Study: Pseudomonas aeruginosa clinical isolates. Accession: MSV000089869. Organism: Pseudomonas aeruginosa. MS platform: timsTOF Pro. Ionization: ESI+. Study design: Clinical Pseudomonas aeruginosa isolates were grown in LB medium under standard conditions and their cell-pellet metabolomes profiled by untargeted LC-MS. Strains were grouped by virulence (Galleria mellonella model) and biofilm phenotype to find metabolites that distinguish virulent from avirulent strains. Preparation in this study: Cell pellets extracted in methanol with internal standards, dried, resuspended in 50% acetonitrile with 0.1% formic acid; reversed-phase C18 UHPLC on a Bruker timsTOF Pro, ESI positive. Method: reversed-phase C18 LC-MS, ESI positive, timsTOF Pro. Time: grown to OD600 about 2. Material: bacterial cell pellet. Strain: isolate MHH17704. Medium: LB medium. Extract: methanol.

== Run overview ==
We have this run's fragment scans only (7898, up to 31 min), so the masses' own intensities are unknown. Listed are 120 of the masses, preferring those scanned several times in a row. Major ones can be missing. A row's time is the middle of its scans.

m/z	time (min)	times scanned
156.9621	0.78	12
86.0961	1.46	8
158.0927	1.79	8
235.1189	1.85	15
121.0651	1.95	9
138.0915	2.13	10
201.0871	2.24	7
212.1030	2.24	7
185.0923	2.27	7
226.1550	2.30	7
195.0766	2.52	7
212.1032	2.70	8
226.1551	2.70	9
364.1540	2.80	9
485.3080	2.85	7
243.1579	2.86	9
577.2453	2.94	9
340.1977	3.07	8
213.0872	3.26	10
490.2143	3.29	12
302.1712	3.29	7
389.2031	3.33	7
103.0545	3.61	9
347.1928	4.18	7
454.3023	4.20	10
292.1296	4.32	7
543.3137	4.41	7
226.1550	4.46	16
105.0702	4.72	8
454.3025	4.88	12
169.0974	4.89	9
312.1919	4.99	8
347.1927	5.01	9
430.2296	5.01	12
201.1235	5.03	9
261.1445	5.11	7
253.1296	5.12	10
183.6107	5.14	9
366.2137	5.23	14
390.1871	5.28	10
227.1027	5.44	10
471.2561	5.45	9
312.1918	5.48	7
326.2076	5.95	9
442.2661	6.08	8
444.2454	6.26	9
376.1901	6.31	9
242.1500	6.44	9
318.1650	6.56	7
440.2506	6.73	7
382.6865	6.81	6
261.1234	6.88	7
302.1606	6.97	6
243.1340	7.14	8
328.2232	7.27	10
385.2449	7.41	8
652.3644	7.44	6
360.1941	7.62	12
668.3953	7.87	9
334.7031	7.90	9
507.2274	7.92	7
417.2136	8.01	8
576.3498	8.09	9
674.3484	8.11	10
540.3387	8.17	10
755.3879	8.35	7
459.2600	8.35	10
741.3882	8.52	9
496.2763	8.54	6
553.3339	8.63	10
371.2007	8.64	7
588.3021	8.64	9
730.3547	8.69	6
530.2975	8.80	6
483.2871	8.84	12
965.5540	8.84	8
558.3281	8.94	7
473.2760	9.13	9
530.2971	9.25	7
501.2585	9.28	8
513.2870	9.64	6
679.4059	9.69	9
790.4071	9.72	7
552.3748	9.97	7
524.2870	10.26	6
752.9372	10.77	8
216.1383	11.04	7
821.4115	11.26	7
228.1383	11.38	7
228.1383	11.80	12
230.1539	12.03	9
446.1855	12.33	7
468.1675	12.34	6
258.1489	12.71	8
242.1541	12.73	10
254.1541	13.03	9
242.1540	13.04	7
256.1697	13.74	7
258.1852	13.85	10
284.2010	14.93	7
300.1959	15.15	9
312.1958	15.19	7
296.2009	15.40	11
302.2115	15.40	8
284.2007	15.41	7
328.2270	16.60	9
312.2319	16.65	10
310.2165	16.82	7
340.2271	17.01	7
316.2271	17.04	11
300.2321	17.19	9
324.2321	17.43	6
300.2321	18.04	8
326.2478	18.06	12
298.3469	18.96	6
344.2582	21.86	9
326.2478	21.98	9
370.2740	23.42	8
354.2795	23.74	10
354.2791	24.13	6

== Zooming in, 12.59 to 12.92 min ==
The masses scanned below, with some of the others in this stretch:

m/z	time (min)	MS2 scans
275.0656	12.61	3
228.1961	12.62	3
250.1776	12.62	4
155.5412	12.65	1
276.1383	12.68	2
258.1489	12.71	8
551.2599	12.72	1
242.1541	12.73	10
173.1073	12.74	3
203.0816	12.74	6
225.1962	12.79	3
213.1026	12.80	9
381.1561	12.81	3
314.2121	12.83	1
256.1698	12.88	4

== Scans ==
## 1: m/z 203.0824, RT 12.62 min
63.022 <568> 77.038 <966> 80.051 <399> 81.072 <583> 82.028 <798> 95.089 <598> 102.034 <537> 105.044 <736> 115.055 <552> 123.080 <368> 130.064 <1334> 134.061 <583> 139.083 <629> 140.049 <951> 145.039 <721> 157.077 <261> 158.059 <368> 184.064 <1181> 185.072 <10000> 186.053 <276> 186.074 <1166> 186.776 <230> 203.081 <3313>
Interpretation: [M+H]+ of C11H10N2O2, probably Vasicinone, O=c1c2ccccc2nc2n1CCC2O. Class: Diazanaphthalenes. This scan alone may not settle the call.
Chance of each structure for C11H10N2O2 [M+H]+:
- 0.80 Vasicinone, O=c1c2ccccc2nc2n1CCC2O
- 0.20 none of these
Assigned peaks:
- m/z 82.028 C4H4NO+
- m/z 102.034 C7H4N+
- m/z 105.044 C6H5N2+ loss of C5H6O2
- m/z 115.055 C9H7+ loss of C2H4N2O2
- m/z 134.061 C8H8NO+ loss of C3H3NO
- m/z 140.049 C10H6N+ loss of CH5NO2
- m/z 145.039 C8H5N2O+ loss of C3H6O
- m/z 184.064 C11H8N2O+•
- m/z 185.072 C11H9N2O+ loss of H2O
- m/z 203.081 C11H11N2O2+ (precursor)

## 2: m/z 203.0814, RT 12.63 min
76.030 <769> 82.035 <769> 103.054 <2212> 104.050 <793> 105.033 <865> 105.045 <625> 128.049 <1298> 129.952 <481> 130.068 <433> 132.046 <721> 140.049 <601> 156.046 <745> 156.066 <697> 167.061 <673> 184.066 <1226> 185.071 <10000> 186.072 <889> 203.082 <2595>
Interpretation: [M+H]+ of C11H10N2O2, probably Vasicinone, O=c1c2ccccc2nc2n1CCC2O. Class: Diazanaphthalenes. This scan alone may not settle the call.
Chance of each structure for C11H10N2O2 [M+H]+:
- 0.83 Vasicinone, O=c1c2ccccc2nc2n1CCC2O
- 0.17 none of these
Assigned peaks:
- m/z 103.054 C8H7+
- m/z 104.050 C7H6N+ loss of C4H5NO2
- m/z 105.033 C7H5O+ loss of C4H6N2O
- m/z 105.045 C6H5N2+ loss of C5H6O2
- m/z 140.049 C10H6N+ loss of CH5NO2
- m/z 167.061 C11H7N2+ loss of 2 H2O
- m/z 185.071 C11H9N2O+ loss of H2O
- m/z 203.082 C11H11N2O2+ (precursor)

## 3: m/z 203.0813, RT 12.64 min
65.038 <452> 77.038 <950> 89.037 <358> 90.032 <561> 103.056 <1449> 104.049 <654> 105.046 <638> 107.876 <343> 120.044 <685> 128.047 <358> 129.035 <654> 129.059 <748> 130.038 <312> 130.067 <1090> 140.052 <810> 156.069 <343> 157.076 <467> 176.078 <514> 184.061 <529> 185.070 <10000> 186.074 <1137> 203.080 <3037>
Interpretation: [M+H]+ of C11H10N2O2, probably Vasicinone, O=c1c2ccccc2nc2n1CCC2O. This scan alone may not settle the call.
Chance of each structure for C11H10N2O2 [M+H]+:
- 0.83 Vasicinone, O=c1c2ccccc2nc2n1CCC2O
- 0.17 none of these
Assigned peaks:
- m/z 65.038 C5H5+
- m/z 77.038 C6H5+ phenyl
- m/z 104.049 C7H6N+ loss of C4H5NO2
- m/z 105.046 C6H5N2+ loss of C5H6O2
- m/z 120.044 C7H6NO+ loss of C4H5NO
- m/z 157.076 C10H9N2+ loss of CH2O2
- m/z 185.070 C11H9N2O+ loss of H2O
- m/z 203.080 C11H11N2O2+ (precursor)

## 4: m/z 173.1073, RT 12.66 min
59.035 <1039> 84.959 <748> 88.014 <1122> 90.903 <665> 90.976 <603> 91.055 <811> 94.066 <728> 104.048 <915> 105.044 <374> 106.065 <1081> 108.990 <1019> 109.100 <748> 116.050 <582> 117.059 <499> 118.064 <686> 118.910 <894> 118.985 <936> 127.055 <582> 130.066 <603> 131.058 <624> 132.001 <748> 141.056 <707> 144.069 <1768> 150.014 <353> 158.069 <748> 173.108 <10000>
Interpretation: Ion formula probably C11H13N2+.

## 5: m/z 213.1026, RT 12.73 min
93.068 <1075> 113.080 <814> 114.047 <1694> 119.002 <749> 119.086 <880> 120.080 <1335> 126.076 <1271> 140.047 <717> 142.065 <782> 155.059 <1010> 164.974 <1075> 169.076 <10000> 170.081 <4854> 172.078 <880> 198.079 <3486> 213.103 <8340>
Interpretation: [M+H]+ of C13H12N2O, probably Harmine, COc1ccc2c(c1)[nH]c1c(C)nccc12. Class: Harmala alkaloids. This scan alone may not settle the call.
Chance of each structure for C13H12N2O [M+H]+:
- 0.82 Harmine, COc1ccc2c(c1)[nH]c1c(C)nccc12
- 0.18 none of these
Assigned peaks:
- m/z 114.047 C9H6+•
- m/z 119.086 C9H11+ loss of C4H2N2O
- m/z 120.080 C8H10N+ loss of C5H3NO
- m/z 142.065 C10H8N+ loss of C3H5NO
- m/z 169.076 C11H9N2+ loss of C2H4O
- m/z 198.079 C12H10N2O+•
- m/z 213.103 C13H13N2O+ (precursor)

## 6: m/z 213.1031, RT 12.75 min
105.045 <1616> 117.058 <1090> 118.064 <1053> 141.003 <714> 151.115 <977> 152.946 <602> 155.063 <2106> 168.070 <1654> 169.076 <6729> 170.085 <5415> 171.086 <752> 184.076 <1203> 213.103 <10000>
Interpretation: Composition C13H13N2O+; not identified further. This scan alone may not settle the call.

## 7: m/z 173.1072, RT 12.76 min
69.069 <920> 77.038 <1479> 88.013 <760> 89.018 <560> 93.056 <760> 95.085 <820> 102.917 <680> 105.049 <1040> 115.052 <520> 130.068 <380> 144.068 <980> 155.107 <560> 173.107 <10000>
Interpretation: Ion formula probably C11H13N2+.

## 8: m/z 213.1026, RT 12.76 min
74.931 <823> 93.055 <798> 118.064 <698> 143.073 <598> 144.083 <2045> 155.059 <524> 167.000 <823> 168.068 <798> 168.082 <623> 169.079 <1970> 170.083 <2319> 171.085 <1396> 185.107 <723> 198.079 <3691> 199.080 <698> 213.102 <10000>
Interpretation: Composition C13H13N2O+; not identified further. This scan alone may not settle the call.

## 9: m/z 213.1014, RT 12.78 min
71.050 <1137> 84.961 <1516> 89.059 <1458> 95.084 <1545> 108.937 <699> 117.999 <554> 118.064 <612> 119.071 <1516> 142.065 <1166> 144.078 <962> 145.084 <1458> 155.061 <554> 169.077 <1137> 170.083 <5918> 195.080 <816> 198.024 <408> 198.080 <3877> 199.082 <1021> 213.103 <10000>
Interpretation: Composition C13H13N2O+; not identified further. This scan alone may not settle the call.

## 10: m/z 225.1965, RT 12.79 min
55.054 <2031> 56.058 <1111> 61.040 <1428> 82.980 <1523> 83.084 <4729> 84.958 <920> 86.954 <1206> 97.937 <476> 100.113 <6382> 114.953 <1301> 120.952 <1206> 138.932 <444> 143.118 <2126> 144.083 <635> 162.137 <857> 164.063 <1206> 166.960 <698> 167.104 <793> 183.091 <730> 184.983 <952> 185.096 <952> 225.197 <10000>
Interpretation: [M+H]+ of C13H24N2O, probably Dicyclohexylurea, O=C(NC1CCCCC1)NC1CCCCC1.

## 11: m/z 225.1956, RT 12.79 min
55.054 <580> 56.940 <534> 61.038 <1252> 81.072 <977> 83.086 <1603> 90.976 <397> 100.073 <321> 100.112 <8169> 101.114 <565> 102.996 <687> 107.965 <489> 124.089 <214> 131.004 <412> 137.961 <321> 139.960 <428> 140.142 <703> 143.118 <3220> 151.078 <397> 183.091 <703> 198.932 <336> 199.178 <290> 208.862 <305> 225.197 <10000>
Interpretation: [M+H]+ of C13H24N2O, probably Dicyclohexylurea, O=C(NC1CCCCC1)NC1CCCCC1. Class: Organic carbonic acids and derivatives. This scan alone may not settle the call.
Chance of each structure for C13H24N2O [M+H]+:
- 0.78 Dicyclohexylurea, O=C(NC1CCCCC1)NC1CCCCC1
- 0.04 1-cyclohexyl-3-(cyclopentylmethyl)urea, O=C(NCC1CCCC1)NC1CCCCC1
- 0.18 none of these
Assigned peaks:
- m/z 55.054 C4H7+
- m/z 83.086 C6H11+ (*C1CCCCC1)
- m/z 100.112 C6H14N+ (*NC1CCCCC1)
- m/z 143.118 C7H15N2O+ (*NC(=O)NC1CCCCC1)
- m/z 225.197 C13H25N2O+ (precursor)

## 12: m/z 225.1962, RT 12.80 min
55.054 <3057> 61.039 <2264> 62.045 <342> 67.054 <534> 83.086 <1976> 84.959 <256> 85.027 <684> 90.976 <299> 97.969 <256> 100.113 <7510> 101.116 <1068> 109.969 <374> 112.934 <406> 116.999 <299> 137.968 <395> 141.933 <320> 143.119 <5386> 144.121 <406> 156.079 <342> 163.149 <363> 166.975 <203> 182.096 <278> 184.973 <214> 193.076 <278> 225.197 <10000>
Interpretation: [M+H]+ of C13H24N2O, probably Dicyclohexylurea, O=C(NC1CCCCC1)NC1CCCCC1. Class: Organic carbonic acids and derivatives. This scan alone may not settle the call.
Chance of each structure for C13H24N2O [M+H]+:
- 0.78 Dicyclohexylurea, O=C(NC1CCCCC1)NC1CCCCC1
- 0.04 1-cyclohexyl-3-(cyclopentylmethyl)urea, O=C(NCC1CCCC1)NC1CCCCC1
- 0.18 none of these
Assigned peaks:
- m/z 55.054 C4H7+
- m/z 67.054 C5H7+
- m/z 83.086 C6H11+ (*C1CCCCC1)
- m/z 100.113 C6H14N+ (*NC1CCCCC1)
- m/z 143.119 C7H15N2O+ (*NC(=O)NC1CCCCC1)
- m/z 163.149 C12H19+ loss of CH6N2O
- m/z 225.197 C13H25N2O+ (precursor)

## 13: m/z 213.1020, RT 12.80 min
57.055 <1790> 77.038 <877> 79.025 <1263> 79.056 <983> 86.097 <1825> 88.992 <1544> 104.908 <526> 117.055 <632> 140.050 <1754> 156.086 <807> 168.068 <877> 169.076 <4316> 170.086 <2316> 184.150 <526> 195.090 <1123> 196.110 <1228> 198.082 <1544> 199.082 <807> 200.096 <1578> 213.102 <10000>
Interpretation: Ion C13H13N2O+, likely [M+H]+ of C13H12N2O; structure open.

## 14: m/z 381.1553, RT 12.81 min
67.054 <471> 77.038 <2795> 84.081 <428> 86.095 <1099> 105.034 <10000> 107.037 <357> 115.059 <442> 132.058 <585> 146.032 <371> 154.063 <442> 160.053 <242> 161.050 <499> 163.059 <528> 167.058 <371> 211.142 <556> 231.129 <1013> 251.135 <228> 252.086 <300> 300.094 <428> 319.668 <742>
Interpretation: Ion formula probably C20H21N4O4+.
Chance of each structure for C20H20N4O4 [M+H]+:
- 0.12 CCC(C)C(C(=O)O)N(C(=O)c1ccccc1)C(=O)c1cccc(N=[N+]=[N-])c1 (in silico)
- 0.88 none of these
Assigned peaks:
- m/z 67.054 C5H7+
- m/z 77.038 C6H5+
- m/z 84.081 C5H10N+
- m/z 105.034 C7H5O+

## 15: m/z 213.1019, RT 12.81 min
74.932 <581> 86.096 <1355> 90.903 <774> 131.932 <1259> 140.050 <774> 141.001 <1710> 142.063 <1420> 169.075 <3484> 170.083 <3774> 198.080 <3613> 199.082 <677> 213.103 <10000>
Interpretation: Composition C13H13N2O+; not identified further. This scan alone may not settle the call.

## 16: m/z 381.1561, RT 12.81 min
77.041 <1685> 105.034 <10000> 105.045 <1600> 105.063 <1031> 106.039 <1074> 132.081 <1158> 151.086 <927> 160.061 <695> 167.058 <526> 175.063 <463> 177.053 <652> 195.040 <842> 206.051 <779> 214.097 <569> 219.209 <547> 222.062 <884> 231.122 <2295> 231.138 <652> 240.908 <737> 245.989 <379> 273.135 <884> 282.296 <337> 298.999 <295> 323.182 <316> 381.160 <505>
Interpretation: By mass alone: 132.081 C9H10N+, 105.045 C6H5N2+. Formula: undetermined. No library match.

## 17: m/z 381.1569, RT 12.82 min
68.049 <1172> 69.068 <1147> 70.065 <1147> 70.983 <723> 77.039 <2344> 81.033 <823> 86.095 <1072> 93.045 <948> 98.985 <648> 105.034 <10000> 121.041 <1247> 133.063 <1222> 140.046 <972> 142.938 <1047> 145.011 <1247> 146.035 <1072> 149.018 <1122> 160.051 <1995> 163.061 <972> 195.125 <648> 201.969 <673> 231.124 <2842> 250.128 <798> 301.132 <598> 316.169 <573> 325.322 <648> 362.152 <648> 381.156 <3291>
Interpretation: By mass alone: 146.035 C7H4N3O+, 140.046 C5H6N3O2+, 93.045 C5H5N2+, 77.039 C6H5+, 70.065 C4H8N+. Formula: undetermined. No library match.

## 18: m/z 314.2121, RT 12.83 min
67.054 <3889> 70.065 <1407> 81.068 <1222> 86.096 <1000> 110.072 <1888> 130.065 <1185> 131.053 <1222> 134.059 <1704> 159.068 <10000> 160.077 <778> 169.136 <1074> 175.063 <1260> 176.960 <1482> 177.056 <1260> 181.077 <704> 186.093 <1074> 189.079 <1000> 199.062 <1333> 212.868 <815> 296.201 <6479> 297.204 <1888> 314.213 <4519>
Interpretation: Ion formula probably C20H28NO2+.
Assigned peaks:
- m/z 67.054 C5H7+
- m/z 70.065 C4H8N+
- m/z 86.096 C5H12N+
- m/z 130.065 C9H8N+
- m/z 134.059 C8H8NO+
- m/z 159.068 C10H9NO+•
- m/z 160.077 C10H10NO+
- m/z 175.063 C10H9NO2+•
- m/z 189.079 C11H11NO2+•
- m/z 296.201 C20H26NO+ loss of H2O
- m/z 314.213 C20H28NO2+ (precursor)

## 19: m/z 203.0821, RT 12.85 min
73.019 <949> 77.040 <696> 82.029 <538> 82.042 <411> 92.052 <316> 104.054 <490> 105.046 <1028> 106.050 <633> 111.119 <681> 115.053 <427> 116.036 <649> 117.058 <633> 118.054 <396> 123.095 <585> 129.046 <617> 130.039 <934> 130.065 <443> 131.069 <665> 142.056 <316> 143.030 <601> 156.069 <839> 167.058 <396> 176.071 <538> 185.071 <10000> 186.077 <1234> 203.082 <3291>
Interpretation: [M+H]+ of C11H10N2O2, probably Vasicinone, O=c1c2ccccc2nc2n1CCC2O. Class: Diazanaphthalenes. This scan alone may not settle the call.
Chance of each structure for C11H10N2O2 [M+H]+:
- 0.83 Vasicinone, O=c1c2ccccc2nc2n1CCC2O
- 0.17 none of these
Assigned peaks:
- m/z 82.029 C4H4NO+
- m/z 129.046 C8H5N2+ loss of C3H6O2
- m/z 130.065 C9H8N+ loss of C2H3NO2
- m/z 176.071 C10H10NO2+ loss of HCN
- m/z 185.071 C11H9N2O+ loss of H2O
- m/z 203.082 C11H11N2O2+ (precursor)

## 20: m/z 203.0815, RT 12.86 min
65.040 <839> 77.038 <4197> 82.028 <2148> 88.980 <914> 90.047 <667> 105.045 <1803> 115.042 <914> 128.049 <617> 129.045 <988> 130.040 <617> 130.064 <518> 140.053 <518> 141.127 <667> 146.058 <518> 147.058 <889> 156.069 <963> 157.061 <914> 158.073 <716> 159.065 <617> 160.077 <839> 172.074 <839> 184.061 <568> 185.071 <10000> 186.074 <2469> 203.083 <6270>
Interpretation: [M+H]+ of C11H10N2O2, probably Vasicinone, O=c1c2ccccc2nc2n1CCC2O. Class: Diazanaphthalenes. This scan alone may not settle the call.
Chance of each structure for C11H10N2O2 [M+H]+:
- 0.83 Vasicinone, O=c1c2ccccc2nc2n1CCC2O
- 0.17 none of these
Assigned peaks:
- m/z 65.040 C5H5+
- m/z 82.028 C4H4NO+
- m/z 105.045 C6H5N2+ loss of C5H6O2
- m/z 128.049 C9H6N+ loss of C2H5NO2
- m/z 129.045 C8H5N2+ loss of C3H6O2
- m/z 185.071 C11H9N2O+ loss of H2O
- m/z 203.083 C11H11N2O2+ (precursor)

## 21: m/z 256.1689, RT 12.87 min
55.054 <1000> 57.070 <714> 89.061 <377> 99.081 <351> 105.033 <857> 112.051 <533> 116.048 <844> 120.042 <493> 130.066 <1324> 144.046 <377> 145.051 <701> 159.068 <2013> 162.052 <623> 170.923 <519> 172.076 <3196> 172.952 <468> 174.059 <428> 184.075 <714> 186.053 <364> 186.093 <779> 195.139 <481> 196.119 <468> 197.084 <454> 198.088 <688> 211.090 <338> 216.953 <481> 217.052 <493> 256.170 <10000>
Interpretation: Ion formula probably C17H22NO+.

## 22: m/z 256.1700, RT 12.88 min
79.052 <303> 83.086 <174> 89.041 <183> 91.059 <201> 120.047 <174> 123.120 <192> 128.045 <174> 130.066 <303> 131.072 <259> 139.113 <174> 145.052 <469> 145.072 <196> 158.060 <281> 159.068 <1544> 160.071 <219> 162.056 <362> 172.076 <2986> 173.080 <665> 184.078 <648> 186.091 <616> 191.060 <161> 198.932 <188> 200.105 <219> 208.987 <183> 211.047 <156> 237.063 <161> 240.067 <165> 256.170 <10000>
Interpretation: Composition C17H22NO+; not identified further. Class: Quinolines and derivatives.
Assigned peaks:
- m/z 83.086 C6H11+
- m/z 130.066 C9H8N+
- m/z 139.113 C9H15O+
- m/z 145.052 C9H7NO+•
- m/z 158.060 C10H8NO+ loss of C7H14
- m/z 159.068 C10H9NO+•
- m/z 172.076 C11H10NO+ loss of C6H12
- m/z 186.091 C12H12NO+ loss of C5H10
- m/z 256.170 C17H22NO+ (precursor)

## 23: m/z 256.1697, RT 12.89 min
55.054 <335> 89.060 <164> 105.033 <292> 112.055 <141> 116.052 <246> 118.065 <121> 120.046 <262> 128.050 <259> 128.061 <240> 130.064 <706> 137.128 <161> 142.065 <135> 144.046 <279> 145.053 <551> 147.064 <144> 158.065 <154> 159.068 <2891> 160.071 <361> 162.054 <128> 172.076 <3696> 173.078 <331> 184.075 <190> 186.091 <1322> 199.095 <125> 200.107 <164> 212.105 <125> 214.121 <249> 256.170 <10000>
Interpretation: Composition C17H22NO+; not identified further. Class: Quinolines and derivatives.
Assigned peaks:
- m/z 55.054 C4H7+
- m/z 105.033 C7H5O+
- m/z 128.050 C9H6N+
- m/z 144.046 C9H6NO+
- m/z 145.053 C9H7NO+•
- m/z 159.068 C10H9NO+•
- m/z 172.076 C11H10NO+ loss of C6H12
- m/z 184.075 C12H10NO+ loss of C5H12
- m/z 186.091 C12H12NO+ loss of C5H10
- m/z 200.107 C13H14NO+ loss of C4H8
- m/z 256.170 C17H22NO+ (precursor)

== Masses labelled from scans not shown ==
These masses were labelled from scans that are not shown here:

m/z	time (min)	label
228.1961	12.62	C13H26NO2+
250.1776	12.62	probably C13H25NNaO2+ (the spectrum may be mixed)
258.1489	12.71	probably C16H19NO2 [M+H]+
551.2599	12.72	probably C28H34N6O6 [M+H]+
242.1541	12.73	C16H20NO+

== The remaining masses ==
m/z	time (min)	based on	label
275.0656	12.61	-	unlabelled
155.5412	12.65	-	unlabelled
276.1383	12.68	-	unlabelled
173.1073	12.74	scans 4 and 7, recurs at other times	tentatively C11H13N2+ (perhaps background, or a peak's tail)
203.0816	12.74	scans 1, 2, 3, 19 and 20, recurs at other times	likely Vasicinone, C11H10N2O2 [M+H]+ (perhaps background, or a peak's tail)
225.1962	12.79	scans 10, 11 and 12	likely Dicyclohexylurea, C13H24N2O [M+H]+, usually a lab contaminant
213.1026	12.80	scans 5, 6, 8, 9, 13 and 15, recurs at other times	likely Harmine, C13H12N2O [M+H]+ (perhaps background, or a peak's tail)
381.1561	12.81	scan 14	tentatively C20H21N4O4+
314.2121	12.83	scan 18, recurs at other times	tentatively C20H28NO2+ (perhaps background, or a peak's tail)
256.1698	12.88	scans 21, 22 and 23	tentatively C17H22NO+